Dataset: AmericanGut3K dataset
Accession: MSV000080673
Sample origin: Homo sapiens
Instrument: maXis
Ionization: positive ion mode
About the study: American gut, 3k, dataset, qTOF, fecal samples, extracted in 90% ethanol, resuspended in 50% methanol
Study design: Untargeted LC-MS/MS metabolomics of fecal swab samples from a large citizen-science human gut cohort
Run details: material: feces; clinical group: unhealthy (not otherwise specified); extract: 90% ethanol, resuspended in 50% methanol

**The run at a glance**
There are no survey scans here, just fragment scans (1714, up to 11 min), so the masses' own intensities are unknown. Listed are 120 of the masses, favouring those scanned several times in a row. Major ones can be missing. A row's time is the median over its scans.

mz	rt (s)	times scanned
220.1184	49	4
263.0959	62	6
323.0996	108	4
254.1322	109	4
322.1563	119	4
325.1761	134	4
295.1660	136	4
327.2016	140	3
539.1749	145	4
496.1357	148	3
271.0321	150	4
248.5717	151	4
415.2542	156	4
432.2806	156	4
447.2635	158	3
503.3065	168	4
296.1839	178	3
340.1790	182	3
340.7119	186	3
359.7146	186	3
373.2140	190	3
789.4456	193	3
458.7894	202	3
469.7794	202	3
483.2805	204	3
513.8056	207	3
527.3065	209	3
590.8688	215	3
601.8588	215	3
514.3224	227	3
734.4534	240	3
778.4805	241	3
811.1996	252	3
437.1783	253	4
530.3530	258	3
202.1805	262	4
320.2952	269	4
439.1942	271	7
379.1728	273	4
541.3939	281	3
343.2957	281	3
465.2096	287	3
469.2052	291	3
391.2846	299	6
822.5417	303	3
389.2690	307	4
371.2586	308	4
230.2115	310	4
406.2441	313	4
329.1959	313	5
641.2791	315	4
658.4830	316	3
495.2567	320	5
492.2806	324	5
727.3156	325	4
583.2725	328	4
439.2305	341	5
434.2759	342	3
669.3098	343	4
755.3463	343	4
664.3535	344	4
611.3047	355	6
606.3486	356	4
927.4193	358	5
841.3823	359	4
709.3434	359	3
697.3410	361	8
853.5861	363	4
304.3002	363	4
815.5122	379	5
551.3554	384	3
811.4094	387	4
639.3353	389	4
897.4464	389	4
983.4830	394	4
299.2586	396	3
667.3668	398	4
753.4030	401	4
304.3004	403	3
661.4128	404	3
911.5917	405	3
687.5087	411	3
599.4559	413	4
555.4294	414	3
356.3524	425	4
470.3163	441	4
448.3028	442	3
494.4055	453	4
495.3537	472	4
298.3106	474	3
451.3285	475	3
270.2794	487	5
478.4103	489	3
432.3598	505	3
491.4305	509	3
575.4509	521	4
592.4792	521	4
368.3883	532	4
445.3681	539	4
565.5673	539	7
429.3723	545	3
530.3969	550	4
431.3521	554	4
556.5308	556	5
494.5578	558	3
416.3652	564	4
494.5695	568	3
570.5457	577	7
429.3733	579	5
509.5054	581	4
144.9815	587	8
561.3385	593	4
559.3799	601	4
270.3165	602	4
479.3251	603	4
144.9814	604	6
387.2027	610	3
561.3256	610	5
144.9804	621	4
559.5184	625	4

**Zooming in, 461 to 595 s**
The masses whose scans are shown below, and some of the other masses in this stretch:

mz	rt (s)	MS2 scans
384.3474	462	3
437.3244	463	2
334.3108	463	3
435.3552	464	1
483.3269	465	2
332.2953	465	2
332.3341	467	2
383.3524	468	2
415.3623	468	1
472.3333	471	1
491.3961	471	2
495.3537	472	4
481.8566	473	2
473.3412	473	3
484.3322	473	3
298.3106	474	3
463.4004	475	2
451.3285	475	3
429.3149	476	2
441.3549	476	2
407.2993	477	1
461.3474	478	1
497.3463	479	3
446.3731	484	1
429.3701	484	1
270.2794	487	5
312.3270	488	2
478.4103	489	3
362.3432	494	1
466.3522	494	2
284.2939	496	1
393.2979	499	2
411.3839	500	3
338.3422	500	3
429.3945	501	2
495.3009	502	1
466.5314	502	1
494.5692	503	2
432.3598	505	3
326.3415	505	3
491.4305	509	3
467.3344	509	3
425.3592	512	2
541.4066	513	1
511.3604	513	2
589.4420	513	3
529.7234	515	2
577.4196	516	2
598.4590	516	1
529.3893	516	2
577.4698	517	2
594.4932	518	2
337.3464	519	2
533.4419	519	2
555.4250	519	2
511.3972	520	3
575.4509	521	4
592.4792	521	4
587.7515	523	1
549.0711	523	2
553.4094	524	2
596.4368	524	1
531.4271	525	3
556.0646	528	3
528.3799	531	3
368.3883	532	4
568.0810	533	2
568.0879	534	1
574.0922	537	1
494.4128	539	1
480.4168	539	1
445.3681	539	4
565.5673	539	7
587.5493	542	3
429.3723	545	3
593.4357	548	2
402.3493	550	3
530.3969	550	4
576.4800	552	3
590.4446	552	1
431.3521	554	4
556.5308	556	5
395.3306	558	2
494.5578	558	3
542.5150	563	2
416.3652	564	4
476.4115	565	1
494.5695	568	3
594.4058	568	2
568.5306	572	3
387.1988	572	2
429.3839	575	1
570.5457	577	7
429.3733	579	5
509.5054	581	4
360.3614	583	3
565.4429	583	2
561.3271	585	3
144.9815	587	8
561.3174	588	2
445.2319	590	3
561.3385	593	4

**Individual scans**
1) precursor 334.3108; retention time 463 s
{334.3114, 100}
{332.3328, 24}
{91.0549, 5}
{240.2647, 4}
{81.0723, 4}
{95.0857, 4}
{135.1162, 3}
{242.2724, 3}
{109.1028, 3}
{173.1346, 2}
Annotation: Ion formula probably C22H40NO+.

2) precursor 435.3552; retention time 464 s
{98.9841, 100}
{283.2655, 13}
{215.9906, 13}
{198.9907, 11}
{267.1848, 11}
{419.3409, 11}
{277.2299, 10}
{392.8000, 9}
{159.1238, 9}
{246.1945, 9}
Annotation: Ion formula probably C24H48N2NaO3+. A better scan would help confirm this. (p = 0.65).
Ranked candidates for C24H48N2O3 [M+Na]+: 33% 2-amino-6-(octadecanoylamino)hexanoic acid, CCCCCCCCCCCCCCCCCC(=O)NCCCCC(N)C(=O)O; 67% none of these

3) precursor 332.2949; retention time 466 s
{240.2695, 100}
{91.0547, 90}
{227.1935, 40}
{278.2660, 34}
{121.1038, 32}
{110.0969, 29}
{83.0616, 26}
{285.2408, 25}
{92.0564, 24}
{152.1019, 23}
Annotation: Ion formula probably C22H38NO+.

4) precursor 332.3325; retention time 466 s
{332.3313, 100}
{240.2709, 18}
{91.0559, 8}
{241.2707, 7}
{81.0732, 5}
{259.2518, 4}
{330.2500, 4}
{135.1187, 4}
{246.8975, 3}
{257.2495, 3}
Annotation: Ion formula probably C23H42N+.

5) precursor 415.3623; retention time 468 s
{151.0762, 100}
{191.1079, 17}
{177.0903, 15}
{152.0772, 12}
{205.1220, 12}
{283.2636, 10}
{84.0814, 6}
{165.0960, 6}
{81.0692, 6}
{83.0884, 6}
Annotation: Low-mass fragments fit 84.0814 C5H10N+, 81.0692 C6H9+. No confident formula. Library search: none.

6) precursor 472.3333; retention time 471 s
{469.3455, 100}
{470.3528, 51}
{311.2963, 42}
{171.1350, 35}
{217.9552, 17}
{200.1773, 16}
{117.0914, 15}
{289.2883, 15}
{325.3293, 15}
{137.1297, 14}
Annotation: Low-mass fragments fit 117.0914 C6H13O2+. No confident formula. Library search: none.

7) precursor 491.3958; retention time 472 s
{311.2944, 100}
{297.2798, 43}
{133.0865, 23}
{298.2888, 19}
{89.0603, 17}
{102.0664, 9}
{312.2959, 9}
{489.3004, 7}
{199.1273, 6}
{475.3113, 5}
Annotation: Ion C27H55O7+, likely [M+H]+ of C27H54O7; structure open. A better scan would help confirm this. (p = 0.92).
Ranked candidates for C27H54O7 [M+H]+: 15% CCCCCCCCCCCCCCCCC(=O)OCCOCCOCCOCCOCCO (in silico); 85% none of these
Annotated peaks: 311.2944: C20H39O2+ (C7H16O5 lost); 297.2798: C19H37O2+ (C8H18O5 lost)

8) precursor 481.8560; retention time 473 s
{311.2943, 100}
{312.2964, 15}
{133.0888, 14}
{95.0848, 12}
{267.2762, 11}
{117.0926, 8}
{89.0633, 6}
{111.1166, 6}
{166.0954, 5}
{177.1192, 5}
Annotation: Low-mass fragments fit 111.1166 C8H15+, 95.0848 C7H11+. No confident formula. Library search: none.

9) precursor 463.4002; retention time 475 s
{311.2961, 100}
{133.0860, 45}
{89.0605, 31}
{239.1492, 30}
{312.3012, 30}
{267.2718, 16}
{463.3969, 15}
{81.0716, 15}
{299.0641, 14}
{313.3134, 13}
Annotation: Composition C26H55O6+; not identified further. A better scan would help confirm this.

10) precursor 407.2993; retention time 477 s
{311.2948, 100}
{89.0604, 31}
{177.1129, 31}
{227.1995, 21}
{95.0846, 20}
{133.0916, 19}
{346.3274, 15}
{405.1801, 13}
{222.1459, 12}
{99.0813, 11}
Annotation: Ion formula probably C21H43O7+. A better scan would help confirm this. (p = 0.71).
Annotated peaks: 311.2948: C20H39O2+ (CH4O5 lost); 227.1995: C14H27O2+ (C7H16O5 lost); 177.1129: C8H17O4+; 99.0813: C6H11O+; 95.0846: C7H11+; 89.0604: C4H9O2+

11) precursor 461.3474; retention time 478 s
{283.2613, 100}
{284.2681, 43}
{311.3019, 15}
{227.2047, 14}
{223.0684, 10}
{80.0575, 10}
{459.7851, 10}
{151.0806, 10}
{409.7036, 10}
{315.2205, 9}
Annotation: Ion formula probably C25H49O7+. (p = 0.58).
Ranked candidates for C25H48O7 [M+H]+: 6% CCCCCCCCCCCCCCCC(=O)OCCOCCOCCOCC(=O)OC; 4% CCCCCCCCCCCCCCCC(=O)OCCOCCOCCOCCC(=O)O; 90% none of these
Annotated peaks: 283.2613: C18H35O2+ (C7H14O5 lost)

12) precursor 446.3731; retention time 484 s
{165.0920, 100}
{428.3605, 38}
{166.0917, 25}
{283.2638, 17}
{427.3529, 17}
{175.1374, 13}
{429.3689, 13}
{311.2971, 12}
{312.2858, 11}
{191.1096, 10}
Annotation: Ion formula probably C29H49O3+. What was isolated is the M+1 isotope of that ion.

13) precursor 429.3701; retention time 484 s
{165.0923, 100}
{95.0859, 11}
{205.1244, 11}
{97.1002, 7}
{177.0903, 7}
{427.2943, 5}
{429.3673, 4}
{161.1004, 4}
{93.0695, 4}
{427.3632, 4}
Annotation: Composition C29H49O2+; not identified further. A better scan would help confirm this.

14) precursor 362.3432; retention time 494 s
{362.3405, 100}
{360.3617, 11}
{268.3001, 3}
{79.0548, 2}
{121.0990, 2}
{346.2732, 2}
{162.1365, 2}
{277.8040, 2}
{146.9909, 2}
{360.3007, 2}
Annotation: Ion formula probably C24H44NO+. A better scan would help confirm this.

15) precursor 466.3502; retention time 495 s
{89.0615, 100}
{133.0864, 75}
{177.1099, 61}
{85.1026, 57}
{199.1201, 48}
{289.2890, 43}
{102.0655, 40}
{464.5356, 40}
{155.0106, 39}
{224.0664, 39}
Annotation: Ion formula probably C27H48NO5+. A better scan would help confirm this.

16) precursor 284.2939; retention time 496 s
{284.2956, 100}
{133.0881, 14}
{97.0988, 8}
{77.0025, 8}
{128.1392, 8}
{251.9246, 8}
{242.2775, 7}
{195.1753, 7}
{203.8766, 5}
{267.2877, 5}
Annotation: Ion formula probably C18H38NO+.

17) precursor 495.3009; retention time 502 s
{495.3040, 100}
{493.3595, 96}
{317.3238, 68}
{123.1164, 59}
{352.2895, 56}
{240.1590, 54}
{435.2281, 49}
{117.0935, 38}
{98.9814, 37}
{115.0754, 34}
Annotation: Ion formula probably C29H45NaO3P+. This ion alone may not settle the call.

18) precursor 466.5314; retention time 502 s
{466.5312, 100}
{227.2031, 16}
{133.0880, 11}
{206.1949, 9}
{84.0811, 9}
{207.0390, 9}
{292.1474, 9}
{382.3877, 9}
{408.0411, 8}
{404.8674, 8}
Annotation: Ion formula probably C32H68N+. A better scan would help confirm this.

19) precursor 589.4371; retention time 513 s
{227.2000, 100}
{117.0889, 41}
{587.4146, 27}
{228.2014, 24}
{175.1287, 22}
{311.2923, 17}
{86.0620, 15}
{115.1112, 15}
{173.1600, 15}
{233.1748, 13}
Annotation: No confident formula. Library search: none.

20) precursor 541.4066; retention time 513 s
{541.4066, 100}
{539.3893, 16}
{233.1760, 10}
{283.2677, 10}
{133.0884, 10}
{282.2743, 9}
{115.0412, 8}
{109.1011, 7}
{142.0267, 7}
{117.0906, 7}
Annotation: Low-mass fragments fit 109.1011 C8H13+. No confident formula. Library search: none.

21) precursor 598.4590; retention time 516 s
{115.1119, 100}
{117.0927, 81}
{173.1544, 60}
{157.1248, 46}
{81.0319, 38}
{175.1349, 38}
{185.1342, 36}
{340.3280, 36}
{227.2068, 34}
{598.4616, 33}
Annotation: Low-mass fragments fit 115.1119 C7H15O+. No confident formula. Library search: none.

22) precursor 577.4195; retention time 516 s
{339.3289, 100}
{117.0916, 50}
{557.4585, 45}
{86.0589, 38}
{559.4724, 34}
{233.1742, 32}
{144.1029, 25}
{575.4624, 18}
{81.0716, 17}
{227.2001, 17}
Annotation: Low-mass fragments fit 117.0916 C6H13O2+, 86.0589 C4H8NO+. No confident formula. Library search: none.

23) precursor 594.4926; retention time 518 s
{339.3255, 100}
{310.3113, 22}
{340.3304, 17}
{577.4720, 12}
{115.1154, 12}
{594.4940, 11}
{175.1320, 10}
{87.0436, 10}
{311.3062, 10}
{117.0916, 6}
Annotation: Ion formula probably C32H68NO8+. This ion alone may not settle the call. Some main peaks are unassigned, so the spectrum may be mixed.

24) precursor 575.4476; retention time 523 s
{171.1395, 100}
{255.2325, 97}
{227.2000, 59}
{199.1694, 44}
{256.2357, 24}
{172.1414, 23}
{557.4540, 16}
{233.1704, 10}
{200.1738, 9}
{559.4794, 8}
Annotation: Ion formula probably C32H63O8+. A better scan would help confirm this. (p = 0.83).
Annotated peaks: 255.2325: C16H31O2+; 227.2000: C14H27O2+; 199.1694: C12H23O2+

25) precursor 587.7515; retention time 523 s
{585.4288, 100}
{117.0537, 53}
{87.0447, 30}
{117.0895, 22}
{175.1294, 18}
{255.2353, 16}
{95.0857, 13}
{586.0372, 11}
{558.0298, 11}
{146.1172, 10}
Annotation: Low-mass fragments fit 117.0537 C5H9O3+, 95.0857 C7H11+, 87.0447 C4H7O2+. No confident formula. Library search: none.

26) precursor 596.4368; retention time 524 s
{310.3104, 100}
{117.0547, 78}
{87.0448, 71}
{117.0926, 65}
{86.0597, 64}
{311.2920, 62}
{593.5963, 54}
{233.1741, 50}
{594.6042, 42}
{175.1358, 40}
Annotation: Low-mass fragments fit 117.0547 C5H9O3+, 87.0448 C4H7O2+, 86.0597 C4H8NO+. No confident formula. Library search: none.

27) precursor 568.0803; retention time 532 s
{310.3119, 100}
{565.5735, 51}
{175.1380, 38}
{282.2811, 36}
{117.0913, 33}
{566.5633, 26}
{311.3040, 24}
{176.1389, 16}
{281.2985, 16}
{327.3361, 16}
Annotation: Low-mass fragments fit 117.0913 C6H13O2+. No confident formula. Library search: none.

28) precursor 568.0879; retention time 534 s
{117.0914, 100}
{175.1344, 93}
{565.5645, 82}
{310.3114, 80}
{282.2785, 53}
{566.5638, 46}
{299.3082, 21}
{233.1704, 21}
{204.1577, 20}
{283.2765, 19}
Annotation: Low-mass fragments fit 117.0914 C6H13O2+. No confident formula. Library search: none.

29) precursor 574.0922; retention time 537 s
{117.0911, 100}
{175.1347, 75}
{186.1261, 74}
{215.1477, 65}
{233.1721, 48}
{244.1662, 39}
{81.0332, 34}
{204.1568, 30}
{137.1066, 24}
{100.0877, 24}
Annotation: Low-mass fragments fit 137.1066 C8H13N2+, 117.0911 C6H13O2+. No confident formula. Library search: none.

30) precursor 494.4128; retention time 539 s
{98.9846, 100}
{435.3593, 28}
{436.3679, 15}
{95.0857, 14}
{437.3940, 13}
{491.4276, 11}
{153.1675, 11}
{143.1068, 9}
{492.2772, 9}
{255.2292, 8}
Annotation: Low-mass fragments fit 143.1068 C8H15O2+, 95.0857 C7H11+. No confident formula. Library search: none.

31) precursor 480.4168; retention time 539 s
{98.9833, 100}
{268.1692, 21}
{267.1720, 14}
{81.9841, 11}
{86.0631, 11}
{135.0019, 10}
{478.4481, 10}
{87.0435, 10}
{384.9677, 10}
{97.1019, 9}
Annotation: Ion C26H59NO4P+, likely [M+NH4]+ of C26H55O4P; structure open. (p = 0.76). Class: Organic phosphoric acids and derivatives. A better scan would help confirm this.
Ranked candidates for C26H55O4P [M+NH4]+: 26% didodecyl ethyl phosphate, CCCCCCCCCCCCOP(=O)(OCC)OCCCCCCCCCCCC; 74% none of these
Annotated peaks: 267.1720: C12H28O4P+; 98.9833: H4O4P+; 97.1019: C7H13+

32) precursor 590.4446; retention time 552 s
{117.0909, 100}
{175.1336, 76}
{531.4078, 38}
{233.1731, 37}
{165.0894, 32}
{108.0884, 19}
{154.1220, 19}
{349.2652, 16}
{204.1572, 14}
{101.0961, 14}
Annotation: No confident formula. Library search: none.

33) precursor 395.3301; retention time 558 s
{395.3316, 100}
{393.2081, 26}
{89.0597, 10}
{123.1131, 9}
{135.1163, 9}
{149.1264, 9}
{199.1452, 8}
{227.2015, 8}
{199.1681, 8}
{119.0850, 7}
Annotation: Low-mass fragments fit 135.1163 C10H15+, 119.0850 C9H11+, 89.0597 C4H9O2+. Possible markers: 89.0597 (polyethylene glycol unit). No confident formula. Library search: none.

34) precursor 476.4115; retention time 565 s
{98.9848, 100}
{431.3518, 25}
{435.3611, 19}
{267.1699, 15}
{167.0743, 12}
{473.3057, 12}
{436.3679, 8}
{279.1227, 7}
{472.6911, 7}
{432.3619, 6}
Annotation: Ion formula probably C30H54NO3+. A better scan would help confirm this. Some main peaks are unassigned, so the spectrum may be mixed.

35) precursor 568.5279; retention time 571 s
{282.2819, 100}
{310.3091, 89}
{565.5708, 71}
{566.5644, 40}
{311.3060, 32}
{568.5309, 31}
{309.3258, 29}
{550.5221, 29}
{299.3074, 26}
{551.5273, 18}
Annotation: Ion formula probably C35H70NO4+.

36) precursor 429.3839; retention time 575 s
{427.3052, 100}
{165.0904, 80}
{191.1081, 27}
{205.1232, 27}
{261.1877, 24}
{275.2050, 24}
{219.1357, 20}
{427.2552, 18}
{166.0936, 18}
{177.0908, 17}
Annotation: No confident formula. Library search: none.

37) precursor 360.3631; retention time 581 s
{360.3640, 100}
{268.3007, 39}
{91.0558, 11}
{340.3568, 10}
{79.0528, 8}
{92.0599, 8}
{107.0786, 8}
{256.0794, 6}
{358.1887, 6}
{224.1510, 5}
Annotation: [M]+ of C25H46N; a weak lead is Cetalkonium, CCCCCCCCCCCCCCCC[N+](C)(C)Cc1ccccc1 or something close to it.

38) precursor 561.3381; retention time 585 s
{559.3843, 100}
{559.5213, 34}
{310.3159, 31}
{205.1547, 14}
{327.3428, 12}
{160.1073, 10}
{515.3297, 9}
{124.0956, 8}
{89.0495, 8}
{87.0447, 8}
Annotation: Low-mass fragments fit 160.1073 C6H14N3O2+, 87.0447 C4H7O2+. No confident formula. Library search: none.

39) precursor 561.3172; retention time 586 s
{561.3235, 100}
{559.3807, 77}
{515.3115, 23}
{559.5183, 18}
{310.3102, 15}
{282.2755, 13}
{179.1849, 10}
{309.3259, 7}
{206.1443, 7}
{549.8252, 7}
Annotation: Precursor loses CH2O2 to 515.3115. No confident formula. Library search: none.

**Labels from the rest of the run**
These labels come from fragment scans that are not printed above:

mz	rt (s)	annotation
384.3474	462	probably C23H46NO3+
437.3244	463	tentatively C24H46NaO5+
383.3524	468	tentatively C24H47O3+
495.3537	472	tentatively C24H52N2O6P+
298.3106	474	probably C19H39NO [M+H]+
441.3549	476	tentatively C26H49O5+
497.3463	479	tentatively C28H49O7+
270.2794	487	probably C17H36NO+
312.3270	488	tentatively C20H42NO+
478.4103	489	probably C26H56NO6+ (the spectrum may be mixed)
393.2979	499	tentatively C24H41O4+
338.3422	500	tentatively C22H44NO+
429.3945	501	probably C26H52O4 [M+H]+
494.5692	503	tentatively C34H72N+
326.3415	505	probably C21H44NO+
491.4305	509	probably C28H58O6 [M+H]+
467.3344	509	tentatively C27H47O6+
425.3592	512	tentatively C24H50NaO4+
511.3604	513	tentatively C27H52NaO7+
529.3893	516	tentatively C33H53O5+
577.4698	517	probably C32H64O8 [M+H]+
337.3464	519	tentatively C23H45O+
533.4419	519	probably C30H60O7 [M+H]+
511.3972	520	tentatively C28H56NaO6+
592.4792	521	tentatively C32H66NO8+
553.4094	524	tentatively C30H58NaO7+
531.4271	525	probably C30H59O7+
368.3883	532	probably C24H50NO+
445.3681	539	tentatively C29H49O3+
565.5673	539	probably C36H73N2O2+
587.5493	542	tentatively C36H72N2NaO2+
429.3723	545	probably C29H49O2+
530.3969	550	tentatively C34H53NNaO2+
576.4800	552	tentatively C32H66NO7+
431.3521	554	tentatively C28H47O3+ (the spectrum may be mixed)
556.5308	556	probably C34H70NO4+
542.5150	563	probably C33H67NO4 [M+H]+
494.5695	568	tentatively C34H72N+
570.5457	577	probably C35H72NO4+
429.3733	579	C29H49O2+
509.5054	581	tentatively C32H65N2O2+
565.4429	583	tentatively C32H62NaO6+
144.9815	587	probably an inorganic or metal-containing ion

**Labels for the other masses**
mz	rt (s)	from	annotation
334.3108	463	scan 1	tentatively C22H40NO+
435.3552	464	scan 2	tentatively C24H48N2NaO3+
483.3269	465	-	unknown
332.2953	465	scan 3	tentatively C22H38NO+
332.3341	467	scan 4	tentatively C23H42N+
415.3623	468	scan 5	unknown
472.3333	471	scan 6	unknown
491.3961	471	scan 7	probably C27H54O7 [M+H]+
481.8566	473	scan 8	unknown
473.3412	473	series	probably a PEG-type polymer or detergent, one of a series 44.026 Da apart in neutral mass
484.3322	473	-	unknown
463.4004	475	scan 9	probably C26H55O6+
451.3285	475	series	probably a PEG-type polymer or detergent, one of a series 44.026 Da apart in neutral mass
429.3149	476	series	probably a PEG-type polymer or detergent, one of a series 44.026 Da apart in neutral mass
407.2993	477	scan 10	tentatively C21H43O7+, in a PEG-type series, so probably a contaminant
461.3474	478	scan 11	tentatively C25H49O7+
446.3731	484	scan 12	perhaps an isotope peak of C29H49O3+
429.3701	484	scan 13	probably C29H49O2+
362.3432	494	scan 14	tentatively C24H44NO+
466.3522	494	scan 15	tentatively C27H48NO5+
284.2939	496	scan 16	tentatively C18H38NO+
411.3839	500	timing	probably [M+H-H2O]+ of the molecule that gives 429.3945 (C26H52O4)
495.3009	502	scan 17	tentatively C29H45NaO3P+
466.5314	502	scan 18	tentatively C32H68N+
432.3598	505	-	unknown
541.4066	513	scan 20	unknown
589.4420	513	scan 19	unknown
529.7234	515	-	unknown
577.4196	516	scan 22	unknown
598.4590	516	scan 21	unknown
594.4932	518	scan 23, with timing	probably [M+NH4]+ of the molecule that gives 577.4698 (C32H64O8)
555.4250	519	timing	probably [M+Na]+ of the molecule that gives 533.4419 (C30H60O7)
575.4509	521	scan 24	tentatively C32H63O8+
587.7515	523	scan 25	unknown
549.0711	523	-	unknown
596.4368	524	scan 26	unknown
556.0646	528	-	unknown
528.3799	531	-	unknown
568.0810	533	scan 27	unknown
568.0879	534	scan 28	unknown
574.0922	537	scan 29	unknown
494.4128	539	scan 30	unknown
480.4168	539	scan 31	probably C26H55O4P [M+NH4]+
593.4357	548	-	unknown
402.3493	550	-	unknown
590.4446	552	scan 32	unknown
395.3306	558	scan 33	unknown
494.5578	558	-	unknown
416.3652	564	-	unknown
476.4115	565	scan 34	tentatively C30H54NO3+ (the spectrum may be mixed)
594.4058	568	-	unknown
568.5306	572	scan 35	tentatively C35H70NO4+
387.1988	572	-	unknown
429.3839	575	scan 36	unknown
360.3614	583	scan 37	tentatively Cetalkonium or an isomer, C25H46N [M]+, usually a lab contaminant
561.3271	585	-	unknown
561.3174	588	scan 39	unknown
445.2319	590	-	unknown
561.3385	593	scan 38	unknown

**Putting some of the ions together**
- At 501 s, 2 masses probably come from one molecule, C26H52O4: 429.3945 [M+H]+ and 411.3839 [M+H-H2O]+.
- At 517 s, 2 masses probably come from one molecule, C32H64O8: 577.4698 [M+H]+ and 594.4932 [M+NH4]+.
- At 519 s, 2 masses probably come from one molecule, C30H60O7: 533.4419 [M+H]+ and 555.4250 [M+Na]+.